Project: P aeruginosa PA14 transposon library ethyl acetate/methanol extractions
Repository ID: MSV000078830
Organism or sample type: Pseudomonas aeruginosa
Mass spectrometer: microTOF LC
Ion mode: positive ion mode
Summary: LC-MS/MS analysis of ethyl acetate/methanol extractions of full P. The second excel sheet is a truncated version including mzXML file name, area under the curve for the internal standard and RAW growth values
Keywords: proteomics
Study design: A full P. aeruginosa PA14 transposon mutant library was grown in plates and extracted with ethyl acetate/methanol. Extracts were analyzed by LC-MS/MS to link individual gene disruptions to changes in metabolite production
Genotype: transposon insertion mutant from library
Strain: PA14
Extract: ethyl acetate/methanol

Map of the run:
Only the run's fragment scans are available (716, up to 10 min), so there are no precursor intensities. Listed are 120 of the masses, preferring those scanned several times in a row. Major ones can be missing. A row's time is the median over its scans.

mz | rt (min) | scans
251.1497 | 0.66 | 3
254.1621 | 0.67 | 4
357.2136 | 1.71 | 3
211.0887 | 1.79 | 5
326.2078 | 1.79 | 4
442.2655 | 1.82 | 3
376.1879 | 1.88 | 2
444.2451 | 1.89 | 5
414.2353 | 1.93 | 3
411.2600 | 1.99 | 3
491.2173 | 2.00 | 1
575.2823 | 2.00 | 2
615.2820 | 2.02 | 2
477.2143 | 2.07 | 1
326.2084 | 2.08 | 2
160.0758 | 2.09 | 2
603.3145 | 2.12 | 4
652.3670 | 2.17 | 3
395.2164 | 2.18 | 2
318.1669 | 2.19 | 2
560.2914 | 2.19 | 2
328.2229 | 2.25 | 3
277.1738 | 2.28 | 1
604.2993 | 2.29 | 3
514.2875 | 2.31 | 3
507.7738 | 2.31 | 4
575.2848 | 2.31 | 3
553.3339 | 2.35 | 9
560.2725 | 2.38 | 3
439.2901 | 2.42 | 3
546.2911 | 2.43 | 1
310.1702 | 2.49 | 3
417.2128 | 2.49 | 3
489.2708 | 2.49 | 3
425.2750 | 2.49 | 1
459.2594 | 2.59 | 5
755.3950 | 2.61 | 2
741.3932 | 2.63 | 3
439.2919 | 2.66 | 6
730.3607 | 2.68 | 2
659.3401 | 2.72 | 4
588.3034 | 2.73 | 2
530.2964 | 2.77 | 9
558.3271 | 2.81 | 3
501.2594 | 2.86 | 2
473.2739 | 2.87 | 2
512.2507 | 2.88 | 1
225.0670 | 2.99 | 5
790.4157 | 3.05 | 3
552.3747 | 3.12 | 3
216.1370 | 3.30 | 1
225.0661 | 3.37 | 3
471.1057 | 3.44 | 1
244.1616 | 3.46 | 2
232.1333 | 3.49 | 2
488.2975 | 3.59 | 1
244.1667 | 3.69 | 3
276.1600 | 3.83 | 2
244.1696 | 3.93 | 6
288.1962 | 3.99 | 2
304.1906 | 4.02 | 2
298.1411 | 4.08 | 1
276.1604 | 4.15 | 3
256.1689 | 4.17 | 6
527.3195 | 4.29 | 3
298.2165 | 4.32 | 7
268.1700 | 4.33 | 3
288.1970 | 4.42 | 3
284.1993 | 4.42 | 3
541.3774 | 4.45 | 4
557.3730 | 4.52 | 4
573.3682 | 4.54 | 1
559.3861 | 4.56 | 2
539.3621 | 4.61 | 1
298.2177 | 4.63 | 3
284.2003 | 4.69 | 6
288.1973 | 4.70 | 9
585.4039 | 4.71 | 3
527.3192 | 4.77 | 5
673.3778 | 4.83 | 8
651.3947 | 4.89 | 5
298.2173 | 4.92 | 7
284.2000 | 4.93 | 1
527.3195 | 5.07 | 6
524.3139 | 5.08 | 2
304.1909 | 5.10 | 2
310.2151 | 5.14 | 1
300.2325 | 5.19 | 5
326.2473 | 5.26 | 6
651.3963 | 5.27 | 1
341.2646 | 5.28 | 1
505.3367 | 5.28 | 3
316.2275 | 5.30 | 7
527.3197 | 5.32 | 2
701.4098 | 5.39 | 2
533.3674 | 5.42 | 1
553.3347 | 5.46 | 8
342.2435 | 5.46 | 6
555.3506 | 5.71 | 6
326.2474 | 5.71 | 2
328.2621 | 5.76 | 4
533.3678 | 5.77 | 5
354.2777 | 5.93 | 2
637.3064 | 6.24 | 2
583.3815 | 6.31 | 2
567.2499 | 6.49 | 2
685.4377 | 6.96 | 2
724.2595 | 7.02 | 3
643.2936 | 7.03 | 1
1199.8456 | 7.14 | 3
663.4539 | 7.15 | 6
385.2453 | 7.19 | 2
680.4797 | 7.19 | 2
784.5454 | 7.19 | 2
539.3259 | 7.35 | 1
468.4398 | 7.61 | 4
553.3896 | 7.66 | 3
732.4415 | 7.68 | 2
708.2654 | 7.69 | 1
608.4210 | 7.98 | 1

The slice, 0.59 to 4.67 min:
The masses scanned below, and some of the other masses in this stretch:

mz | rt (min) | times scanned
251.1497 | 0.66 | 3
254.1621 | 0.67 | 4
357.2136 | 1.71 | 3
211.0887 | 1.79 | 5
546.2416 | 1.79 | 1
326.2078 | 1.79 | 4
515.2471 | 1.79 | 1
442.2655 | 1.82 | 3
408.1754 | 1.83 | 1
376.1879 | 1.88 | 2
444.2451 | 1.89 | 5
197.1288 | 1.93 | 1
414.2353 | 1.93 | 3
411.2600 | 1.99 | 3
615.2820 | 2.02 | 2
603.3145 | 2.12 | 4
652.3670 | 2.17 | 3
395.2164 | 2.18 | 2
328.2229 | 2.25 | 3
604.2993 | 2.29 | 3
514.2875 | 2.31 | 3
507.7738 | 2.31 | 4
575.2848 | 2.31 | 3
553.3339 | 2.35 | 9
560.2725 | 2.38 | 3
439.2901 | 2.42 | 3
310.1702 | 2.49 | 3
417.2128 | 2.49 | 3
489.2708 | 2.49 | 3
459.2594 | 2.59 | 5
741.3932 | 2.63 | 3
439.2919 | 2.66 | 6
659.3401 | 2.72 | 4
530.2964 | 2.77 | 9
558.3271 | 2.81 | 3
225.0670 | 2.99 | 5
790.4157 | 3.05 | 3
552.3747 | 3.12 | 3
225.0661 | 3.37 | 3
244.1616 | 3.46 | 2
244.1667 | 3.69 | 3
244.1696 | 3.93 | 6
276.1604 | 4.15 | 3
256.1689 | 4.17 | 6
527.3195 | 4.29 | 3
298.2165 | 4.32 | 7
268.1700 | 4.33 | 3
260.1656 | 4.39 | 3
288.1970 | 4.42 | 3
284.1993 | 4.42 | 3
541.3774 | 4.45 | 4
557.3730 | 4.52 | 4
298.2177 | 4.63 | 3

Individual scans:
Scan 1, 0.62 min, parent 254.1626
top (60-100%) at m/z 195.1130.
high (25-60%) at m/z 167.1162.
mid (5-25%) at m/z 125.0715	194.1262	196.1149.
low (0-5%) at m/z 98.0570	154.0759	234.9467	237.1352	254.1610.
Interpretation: Tentatively Verpacamide A, NC(N)=NCCCC1NC(=O)C2CCCN2C1=O or a related isomer (C11H19N5O2, [M+H]+). Class: Carboxylic acids and derivatives.
Fragment ions:
125.0715: C6H9N2O+
195.1130: C10H15N2O2+
254.1610: precursor

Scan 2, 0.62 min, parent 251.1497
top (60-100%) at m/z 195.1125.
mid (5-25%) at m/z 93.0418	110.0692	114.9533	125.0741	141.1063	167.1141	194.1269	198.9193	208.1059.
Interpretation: Likely formula C12H18N4O2 ([M+H]+, ion C12H19N4O2+). A better scan would help confirm this.
Ranked candidates for C12H18N4O2 [M+H]+:
Cyclo(histidyl-leucyl), CC(C)CC1NC(=O)C(Cc2cnc[nH]2)NC1=O: 0.30
other: 0.70
Fragment ions:
194.1269: C10H16N3O+
195.1125: C10H15N2O2+
208.1059: C10H14N3O2+

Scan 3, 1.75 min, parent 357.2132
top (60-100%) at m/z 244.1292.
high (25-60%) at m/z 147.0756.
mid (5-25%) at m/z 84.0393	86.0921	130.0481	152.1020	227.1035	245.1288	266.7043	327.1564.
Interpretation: Ion formula probably C16H29N4O5+.
Ranked candidates for C16H28N4O5 [M+H]+:
Ile-Pro-Gln, CCC(C)C(N)C(=O)N1CCCC1C(=O)NC(CCC(N)=O)C(=O)O: 0.21
Leu-Pro-Gln, CC(C)CC(N)C(=O)N1CCCC1C(=O)NC(CCC(N)=O)C(=O)O: 0.08
Ile-Gln-Pro, CCC(C)C(N)C(=O)NC(CCC(N)=O)C(=O)N1CCCC1C(=O)O: 0.05
CCC(C)C(N)C(=O)N1CCCC1C(=O)NCC(=O)NC(C)C(=O)O (in silico): 0.03
other: 0.63
Fragment ions:
147.0756: C5H11N2O3+
152.1020: C4H14N3O3+
227.1035: C10H15N2O4+
244.1292: C10H18N3O4+
245.1288: C14H17N2O2+

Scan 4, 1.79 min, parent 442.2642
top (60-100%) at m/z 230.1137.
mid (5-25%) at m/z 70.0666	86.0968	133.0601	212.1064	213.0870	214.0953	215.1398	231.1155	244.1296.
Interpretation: Ion formula probably C20H36N5O6+. A better scan would help confirm this.
Ranked candidates for C20H35N5O6 [M+H]+:
CCC(C)C(N)C(=O)NC(C(=O)N1CCCC1C(=O)NC(CC(N)=O)C(=O)O)C(C)C (in silico): 0.07
CC(C)CC(N)C(=O)NC(C(=O)N1CCCC1C(=O)NC(CC(N)=O)C(=O)O)C(C)C (in silico): 0.03
other: 0.90
Fragment ions:
70.0666: C4H8N+
86.0968: C5H12N+
133.0601: C4H9N2O3+
212.1064: C14H14NO+
213.0870: C9H13N2O4+
215.1398: C10H19N2O3+
230.1137: C9H16N3O4+
244.1296: C10H18N3O4+

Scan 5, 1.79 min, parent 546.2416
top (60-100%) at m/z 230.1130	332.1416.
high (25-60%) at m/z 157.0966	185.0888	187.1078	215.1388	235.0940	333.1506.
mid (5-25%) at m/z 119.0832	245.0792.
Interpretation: Likely formula C22H35N5O11 ([M+H]+, ion C22H36N5O11+). Class: Polypeptides. A better scan would help confirm this.
Ranked candidates for C22H35N5O11 [M+H]+:
CC(C)C(NC(=O)C(N)CC(=O)O)C(=O)N1CCCC1C(=O)NC(CO)C(=O)NC(CCC(=O)O)C(=O)O (in silico): 0.17
other: 0.83
Fragment ions:
119.0832: C4H11N2O2+
157.0966: C7H13N2O2+
187.1078: C8H15N2O3+
215.1388: C10H19N2O3+
230.1130: C9H16N3O4+

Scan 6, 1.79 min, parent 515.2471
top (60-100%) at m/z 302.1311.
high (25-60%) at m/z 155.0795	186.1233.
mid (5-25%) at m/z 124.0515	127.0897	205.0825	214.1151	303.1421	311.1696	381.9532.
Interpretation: Likely formula C21H34N6O9 ([M+H]+, ion C21H35N6O9+). A better scan would help confirm this.
Ranked candidates for C21H34N6O9 [M+H]+:
CC(C)C(NC(=O)C(N)CC(N)=O)C(=O)N1CCCC1C(=O)NCC(=O)NC(CCC(=O)O)C(=O)O (in silico): 0.17
other: 0.83
Fragment ions:
124.0515: C5H6N3O+
186.1233: C8H16N3O2+

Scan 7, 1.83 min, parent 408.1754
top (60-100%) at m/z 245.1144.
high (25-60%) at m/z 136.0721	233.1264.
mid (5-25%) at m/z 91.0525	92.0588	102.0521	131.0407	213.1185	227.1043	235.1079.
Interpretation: Likely formula C19H25N3O7 ([M+H]+, ion C19H26N3O7+).
Ranked candidates for C19H25N3O7 [M+H]+:
Tyr-Pro-Glu, NC(Cc1ccc(O)cc1)C(=O)N1CCCC1C(=O)NC(CCC(=O)O)C(=O)O: 0.31
Tyr-Glu-Pro, NC(Cc1ccc(O)cc1)C(=O)NC(CCC(=O)O)C(=O)N1CCCC1C(=O)O: 0.05
COC(=O)CC(NC(=O)C1CCCN1C(=O)C(N)Cc1ccc(O)cc1)C(=O)O (in silico): 0.03
other: 0.61
Fragment ions:
91.0525: C7H7+
136.0721: C3H10N3O3+
233.1264: C13H17N2O2+
235.1079: C12H15N2O3+

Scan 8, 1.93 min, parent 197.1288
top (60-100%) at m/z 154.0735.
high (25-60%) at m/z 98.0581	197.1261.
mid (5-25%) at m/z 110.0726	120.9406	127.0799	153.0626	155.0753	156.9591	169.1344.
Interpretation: Ion formula probably C10H17N2O2+.
Fragment ions:
98.0581: C5H8NO+
169.1344: C9H17N2O+
197.1261: precursor

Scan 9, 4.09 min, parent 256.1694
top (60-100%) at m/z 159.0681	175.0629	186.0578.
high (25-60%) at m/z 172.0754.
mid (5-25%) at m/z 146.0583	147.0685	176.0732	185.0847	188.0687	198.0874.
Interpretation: The ion is C17H22NO+. May be an in-source fragment. Much of the strong signal is not assigned to this ion.

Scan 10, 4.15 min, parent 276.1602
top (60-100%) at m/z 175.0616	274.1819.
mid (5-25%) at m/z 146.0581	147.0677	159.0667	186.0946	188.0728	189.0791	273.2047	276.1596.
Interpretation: Likely formula C16H21NO3 ([M+H]+, ion C16H22NO3+). A better scan would help confirm this.
Ranked candidates:
2-heptyl-1,3-dihydroxyquinolin-4-one, CCCCCCCc1c(O)c(=O)c2ccccc2n1O as [M+H]+: 0.13
1-hydroxy-2-(7-hydroxyheptyl)quinolin-1-ium-4-ol, OCCCCCCCc1cc(O)c2ccccc2[n+]1O as [M+H]+: 0.10
3-hydroxy-2-(7-hydroxyheptyl)-1H-quinolin-4-one, OCCCCCCCc1nc2ccccc2c(O)c1O as [M+H]+ (in silico): 0.09
other: 0.68
Fragment ions:
146.0581: C9H8NO+
188.0728: C11H10NO2+
276.1596: precursor

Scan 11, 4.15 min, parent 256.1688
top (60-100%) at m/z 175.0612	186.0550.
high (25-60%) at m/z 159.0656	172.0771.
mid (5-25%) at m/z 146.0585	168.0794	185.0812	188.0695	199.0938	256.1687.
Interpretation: The ion is C17H22NO+. Much of the strong signal is not assigned to this ion.

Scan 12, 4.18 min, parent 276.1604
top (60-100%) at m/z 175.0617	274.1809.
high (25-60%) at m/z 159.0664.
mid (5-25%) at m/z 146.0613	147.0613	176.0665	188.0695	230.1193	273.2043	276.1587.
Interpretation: Likely formula C16H21NO3 ([M+H]+, ion C16H22NO3+).

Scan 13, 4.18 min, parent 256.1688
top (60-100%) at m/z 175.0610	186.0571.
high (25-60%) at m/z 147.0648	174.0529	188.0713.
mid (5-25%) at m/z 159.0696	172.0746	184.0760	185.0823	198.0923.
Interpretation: Ion formula probably C17H22NO+. A better scan would help confirm this. Much of the strong signal is not assigned to this ion.

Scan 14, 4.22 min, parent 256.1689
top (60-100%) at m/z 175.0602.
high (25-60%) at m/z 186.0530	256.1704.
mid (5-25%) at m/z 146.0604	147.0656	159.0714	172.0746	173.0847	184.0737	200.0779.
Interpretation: The ion is C17H22NO+. May be an in-source fragment. Much of the strong signal is not assigned to this ion.

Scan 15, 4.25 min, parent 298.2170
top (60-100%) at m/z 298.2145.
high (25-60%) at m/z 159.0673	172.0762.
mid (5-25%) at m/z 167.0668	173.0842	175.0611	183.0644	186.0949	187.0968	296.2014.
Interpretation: Ion formula probably C20H28NO+. A better scan would help confirm this.
Ranked candidates for C20H27NO [M+H]+:
2-undec-3-enyl-1H-quinolin-4-one, CCCCCCCC=CCCc1cc(=O)c2ccccc2[nH]1: 0.13
2-[(Z)-undec-4-enyl]-1H-quinolin-4-one, CCCCCCC=CCCCc1cc(=O)c2ccccc2[nH]1: 0.04
other: 0.83
Fragment ions:
172.0762: C11H10NO+
298.2145: precursor

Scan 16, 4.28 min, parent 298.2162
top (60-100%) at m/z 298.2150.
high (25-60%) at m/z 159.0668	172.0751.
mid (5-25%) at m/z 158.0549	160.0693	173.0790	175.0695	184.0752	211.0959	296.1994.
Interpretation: Ion formula probably C20H28NO+. A better scan would help confirm this.
Ranked candidates for C20H27NO [M+H]+:
2-undec-3-enyl-1H-quinolin-4-one, CCCCCCCC=CCCc1cc(=O)c2ccccc2[nH]1: 0.15
2-[(Z)-undec-4-enyl]-1H-quinolin-4-one, CCCCCCC=CCCCc1cc(=O)c2ccccc2[nH]1: 0.05
other: 0.80
Fragment ions:
172.0751: C11H10NO+
184.0752: C12H10NO+
298.2150: precursor

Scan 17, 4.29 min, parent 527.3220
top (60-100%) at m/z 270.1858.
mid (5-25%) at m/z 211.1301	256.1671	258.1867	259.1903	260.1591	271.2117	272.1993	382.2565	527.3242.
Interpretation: Ion formula probably C26H48NaO9+. A better scan would help confirm this. Much of the strong signal is not assigned to this ion.

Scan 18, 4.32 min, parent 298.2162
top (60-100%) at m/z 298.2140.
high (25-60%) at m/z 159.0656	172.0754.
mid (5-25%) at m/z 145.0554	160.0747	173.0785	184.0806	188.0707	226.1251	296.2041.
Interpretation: Ion formula probably C20H28NO+. A better scan would help confirm this.

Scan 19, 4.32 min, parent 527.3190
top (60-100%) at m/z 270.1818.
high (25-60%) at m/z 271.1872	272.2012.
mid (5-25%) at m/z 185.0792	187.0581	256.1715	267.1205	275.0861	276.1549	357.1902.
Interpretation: Tentatively Rha-C10-C10, CCCCCCCC(CC(=O)O)OC(=O)CC(CCCCCCC)OC1OC(C)C(O)C(O)C1O or a related isomer (C26H48O9, [M+Na]+). A better scan would help confirm this.
Ranked candidates for C26H48O9 [M+Na]+:
Rha-C10-C10, CCCCCCCC(CC(=O)O)OC(=O)CC(CCCCCCC)OC1OC(C)C(O)C(O)C1O: 0.33
other: 0.67

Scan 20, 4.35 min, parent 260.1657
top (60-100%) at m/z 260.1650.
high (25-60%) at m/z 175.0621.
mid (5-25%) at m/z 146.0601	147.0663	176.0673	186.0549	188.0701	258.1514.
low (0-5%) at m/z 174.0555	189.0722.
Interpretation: Likely formula C16H21NO2 ([M+H]+, ion C16H22NO2+).
Ranked candidates for C16H21NO2 [M+H]+:
2-heptyl-3-hydroxy-4(1H)-Quinolone, CCCCCCCc1nc2ccccc2c(O)c1O: 0.39
other: 0.61
Fragment ions:
146.0601: C9H8NO+
188.0701: C11H10NO2+
260.1650: precursor

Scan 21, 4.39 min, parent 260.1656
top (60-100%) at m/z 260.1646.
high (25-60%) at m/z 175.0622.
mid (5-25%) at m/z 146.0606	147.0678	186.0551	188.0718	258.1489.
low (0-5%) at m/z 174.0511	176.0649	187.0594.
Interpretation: Likely formula C16H21NO2 ([M+H]+, ion C16H22NO2+).
Ranked candidates for C16H21NO2 [M+H]+:
2-heptyl-3-hydroxy-4(1H)-Quinolone, CCCCCCCc1nc2ccccc2c(O)c1O: 0.38
other: 0.62
Fragment ions:
146.0606: C9H8NO+
188.0718: C11H10NO2+
260.1646: precursor

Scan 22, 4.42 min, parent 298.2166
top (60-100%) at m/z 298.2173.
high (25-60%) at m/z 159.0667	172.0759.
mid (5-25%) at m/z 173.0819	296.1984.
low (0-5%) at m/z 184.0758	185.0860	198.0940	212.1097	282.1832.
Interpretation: Tentatively CCCCCCCCC=CCc1cc(=O)c2ccccc2[nH]1 or a related isomer (C20H27NO, [M+H]+). Class: Quinolines and derivatives.
Ranked candidates for C20H27NO [M+H]+:
CCCCCCCCC=CCc1cc(=O)c2ccccc2[nH]1: 0.49
2-[(E)-dec-1-enyl]-1-methylquinolin-4-one, CCCCCCCCC=Cc1cc(=O)c2ccccc2n1C: 0.06
2-octyl-1-prop-1-enylquinolin-4-one, CC=Cn1c(CCCCCCCC)cc(=O)c2ccccc21: 0.04
other: 0.41
Fragment ions:
172.0759: C11H10NO+
184.0758: C12H10NO+
282.1832: C19H24NO+
298.2173: precursor

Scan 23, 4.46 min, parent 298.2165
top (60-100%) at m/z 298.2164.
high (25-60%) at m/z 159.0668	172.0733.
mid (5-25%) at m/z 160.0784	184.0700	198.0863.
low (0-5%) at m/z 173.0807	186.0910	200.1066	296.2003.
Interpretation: Ion formula probably C20H28NO+. A better scan would help confirm this.

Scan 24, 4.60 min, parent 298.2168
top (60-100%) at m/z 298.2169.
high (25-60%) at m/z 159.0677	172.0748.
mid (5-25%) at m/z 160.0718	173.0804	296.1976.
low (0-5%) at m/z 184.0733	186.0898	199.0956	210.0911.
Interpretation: Tentatively CCCCCCCCC=CCc1cc(=O)c2ccccc2[nH]1 or a related isomer (C20H27NO, [M+H]+). Class: Quinolines and derivatives.
Fragment ions:
172.0748: C11H10NO+
186.0898: C12H12NO+
298.2169: precursor

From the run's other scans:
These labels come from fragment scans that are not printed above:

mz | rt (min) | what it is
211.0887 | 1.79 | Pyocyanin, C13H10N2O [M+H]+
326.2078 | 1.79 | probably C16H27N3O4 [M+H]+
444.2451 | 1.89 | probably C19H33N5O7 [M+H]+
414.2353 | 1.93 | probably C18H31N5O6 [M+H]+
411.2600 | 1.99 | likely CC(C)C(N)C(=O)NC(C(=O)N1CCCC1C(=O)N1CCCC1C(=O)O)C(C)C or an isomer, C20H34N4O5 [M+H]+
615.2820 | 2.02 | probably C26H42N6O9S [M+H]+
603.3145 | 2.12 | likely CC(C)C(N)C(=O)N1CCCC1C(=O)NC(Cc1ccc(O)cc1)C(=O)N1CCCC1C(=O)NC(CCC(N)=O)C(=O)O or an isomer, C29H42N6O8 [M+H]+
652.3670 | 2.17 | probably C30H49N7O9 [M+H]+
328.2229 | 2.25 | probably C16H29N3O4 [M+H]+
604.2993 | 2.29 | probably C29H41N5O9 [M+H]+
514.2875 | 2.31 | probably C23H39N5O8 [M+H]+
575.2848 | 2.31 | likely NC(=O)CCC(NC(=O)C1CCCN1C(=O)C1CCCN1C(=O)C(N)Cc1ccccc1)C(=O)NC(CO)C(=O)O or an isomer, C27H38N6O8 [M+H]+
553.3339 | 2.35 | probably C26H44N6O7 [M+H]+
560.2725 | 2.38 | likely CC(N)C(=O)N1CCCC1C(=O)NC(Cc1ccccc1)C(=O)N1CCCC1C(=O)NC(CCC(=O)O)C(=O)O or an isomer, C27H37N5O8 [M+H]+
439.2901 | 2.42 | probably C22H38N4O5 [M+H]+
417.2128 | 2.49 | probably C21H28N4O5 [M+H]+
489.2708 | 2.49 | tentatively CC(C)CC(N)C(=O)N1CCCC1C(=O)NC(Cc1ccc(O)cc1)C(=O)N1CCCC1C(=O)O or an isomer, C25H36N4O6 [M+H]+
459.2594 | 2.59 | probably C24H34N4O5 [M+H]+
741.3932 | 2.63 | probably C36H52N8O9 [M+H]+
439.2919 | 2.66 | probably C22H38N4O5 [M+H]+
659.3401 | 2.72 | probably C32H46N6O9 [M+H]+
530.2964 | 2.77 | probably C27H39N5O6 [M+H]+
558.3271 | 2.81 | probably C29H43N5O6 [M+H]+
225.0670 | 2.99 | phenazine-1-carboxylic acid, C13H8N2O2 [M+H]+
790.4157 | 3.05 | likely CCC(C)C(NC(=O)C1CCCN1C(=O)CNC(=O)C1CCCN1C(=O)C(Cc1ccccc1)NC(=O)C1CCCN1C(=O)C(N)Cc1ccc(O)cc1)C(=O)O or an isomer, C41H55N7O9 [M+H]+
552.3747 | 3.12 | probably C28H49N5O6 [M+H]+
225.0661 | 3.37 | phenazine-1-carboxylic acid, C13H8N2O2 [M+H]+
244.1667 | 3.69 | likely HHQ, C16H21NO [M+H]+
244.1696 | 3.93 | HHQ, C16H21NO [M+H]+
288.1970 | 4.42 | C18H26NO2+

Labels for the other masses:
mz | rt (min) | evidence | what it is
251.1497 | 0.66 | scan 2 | probably C12H18N4O2 [M+H]+
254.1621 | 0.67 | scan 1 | tentatively Verpacamide A or an isomer, C11H19N5O2 [M+H]+
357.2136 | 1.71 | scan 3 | tentatively C16H29N4O5+
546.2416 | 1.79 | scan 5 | probably C22H35N5O11 [M+H]+
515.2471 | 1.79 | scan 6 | probably C21H34N6O9 [M+H]+
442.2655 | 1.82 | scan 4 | tentatively C20H36N5O6+
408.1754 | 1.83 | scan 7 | probably C19H25N3O7 [M+H]+
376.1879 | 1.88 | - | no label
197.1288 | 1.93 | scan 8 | tentatively C10H17N2O2+
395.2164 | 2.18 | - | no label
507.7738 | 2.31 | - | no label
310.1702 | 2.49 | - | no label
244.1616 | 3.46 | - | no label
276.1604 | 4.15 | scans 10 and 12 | probably C16H21NO3 [M+H]+
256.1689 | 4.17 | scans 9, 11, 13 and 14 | probably C17H22NO+ (the spectrum may be mixed)
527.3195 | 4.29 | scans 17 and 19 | tentatively Rha-C10-C10 or an isomer, C26H48O9 [M+Na]+
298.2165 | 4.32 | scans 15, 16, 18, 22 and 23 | tentatively CCCCCCCCC=CCc1cc(=O)c2ccccc2[nH]1 or an isomer, C20H27NO [M+H]+
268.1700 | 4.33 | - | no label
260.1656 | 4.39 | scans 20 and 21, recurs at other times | probably C16H21NO2 [M+H]+ (perhaps background, or a peak's tail)
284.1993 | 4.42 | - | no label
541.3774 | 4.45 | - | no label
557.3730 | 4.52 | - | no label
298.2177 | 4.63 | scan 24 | tentatively CCCCCCCCC=CCc1cc(=O)c2ccccc2[nH]1 or an isomer, C20H27NO [M+H]+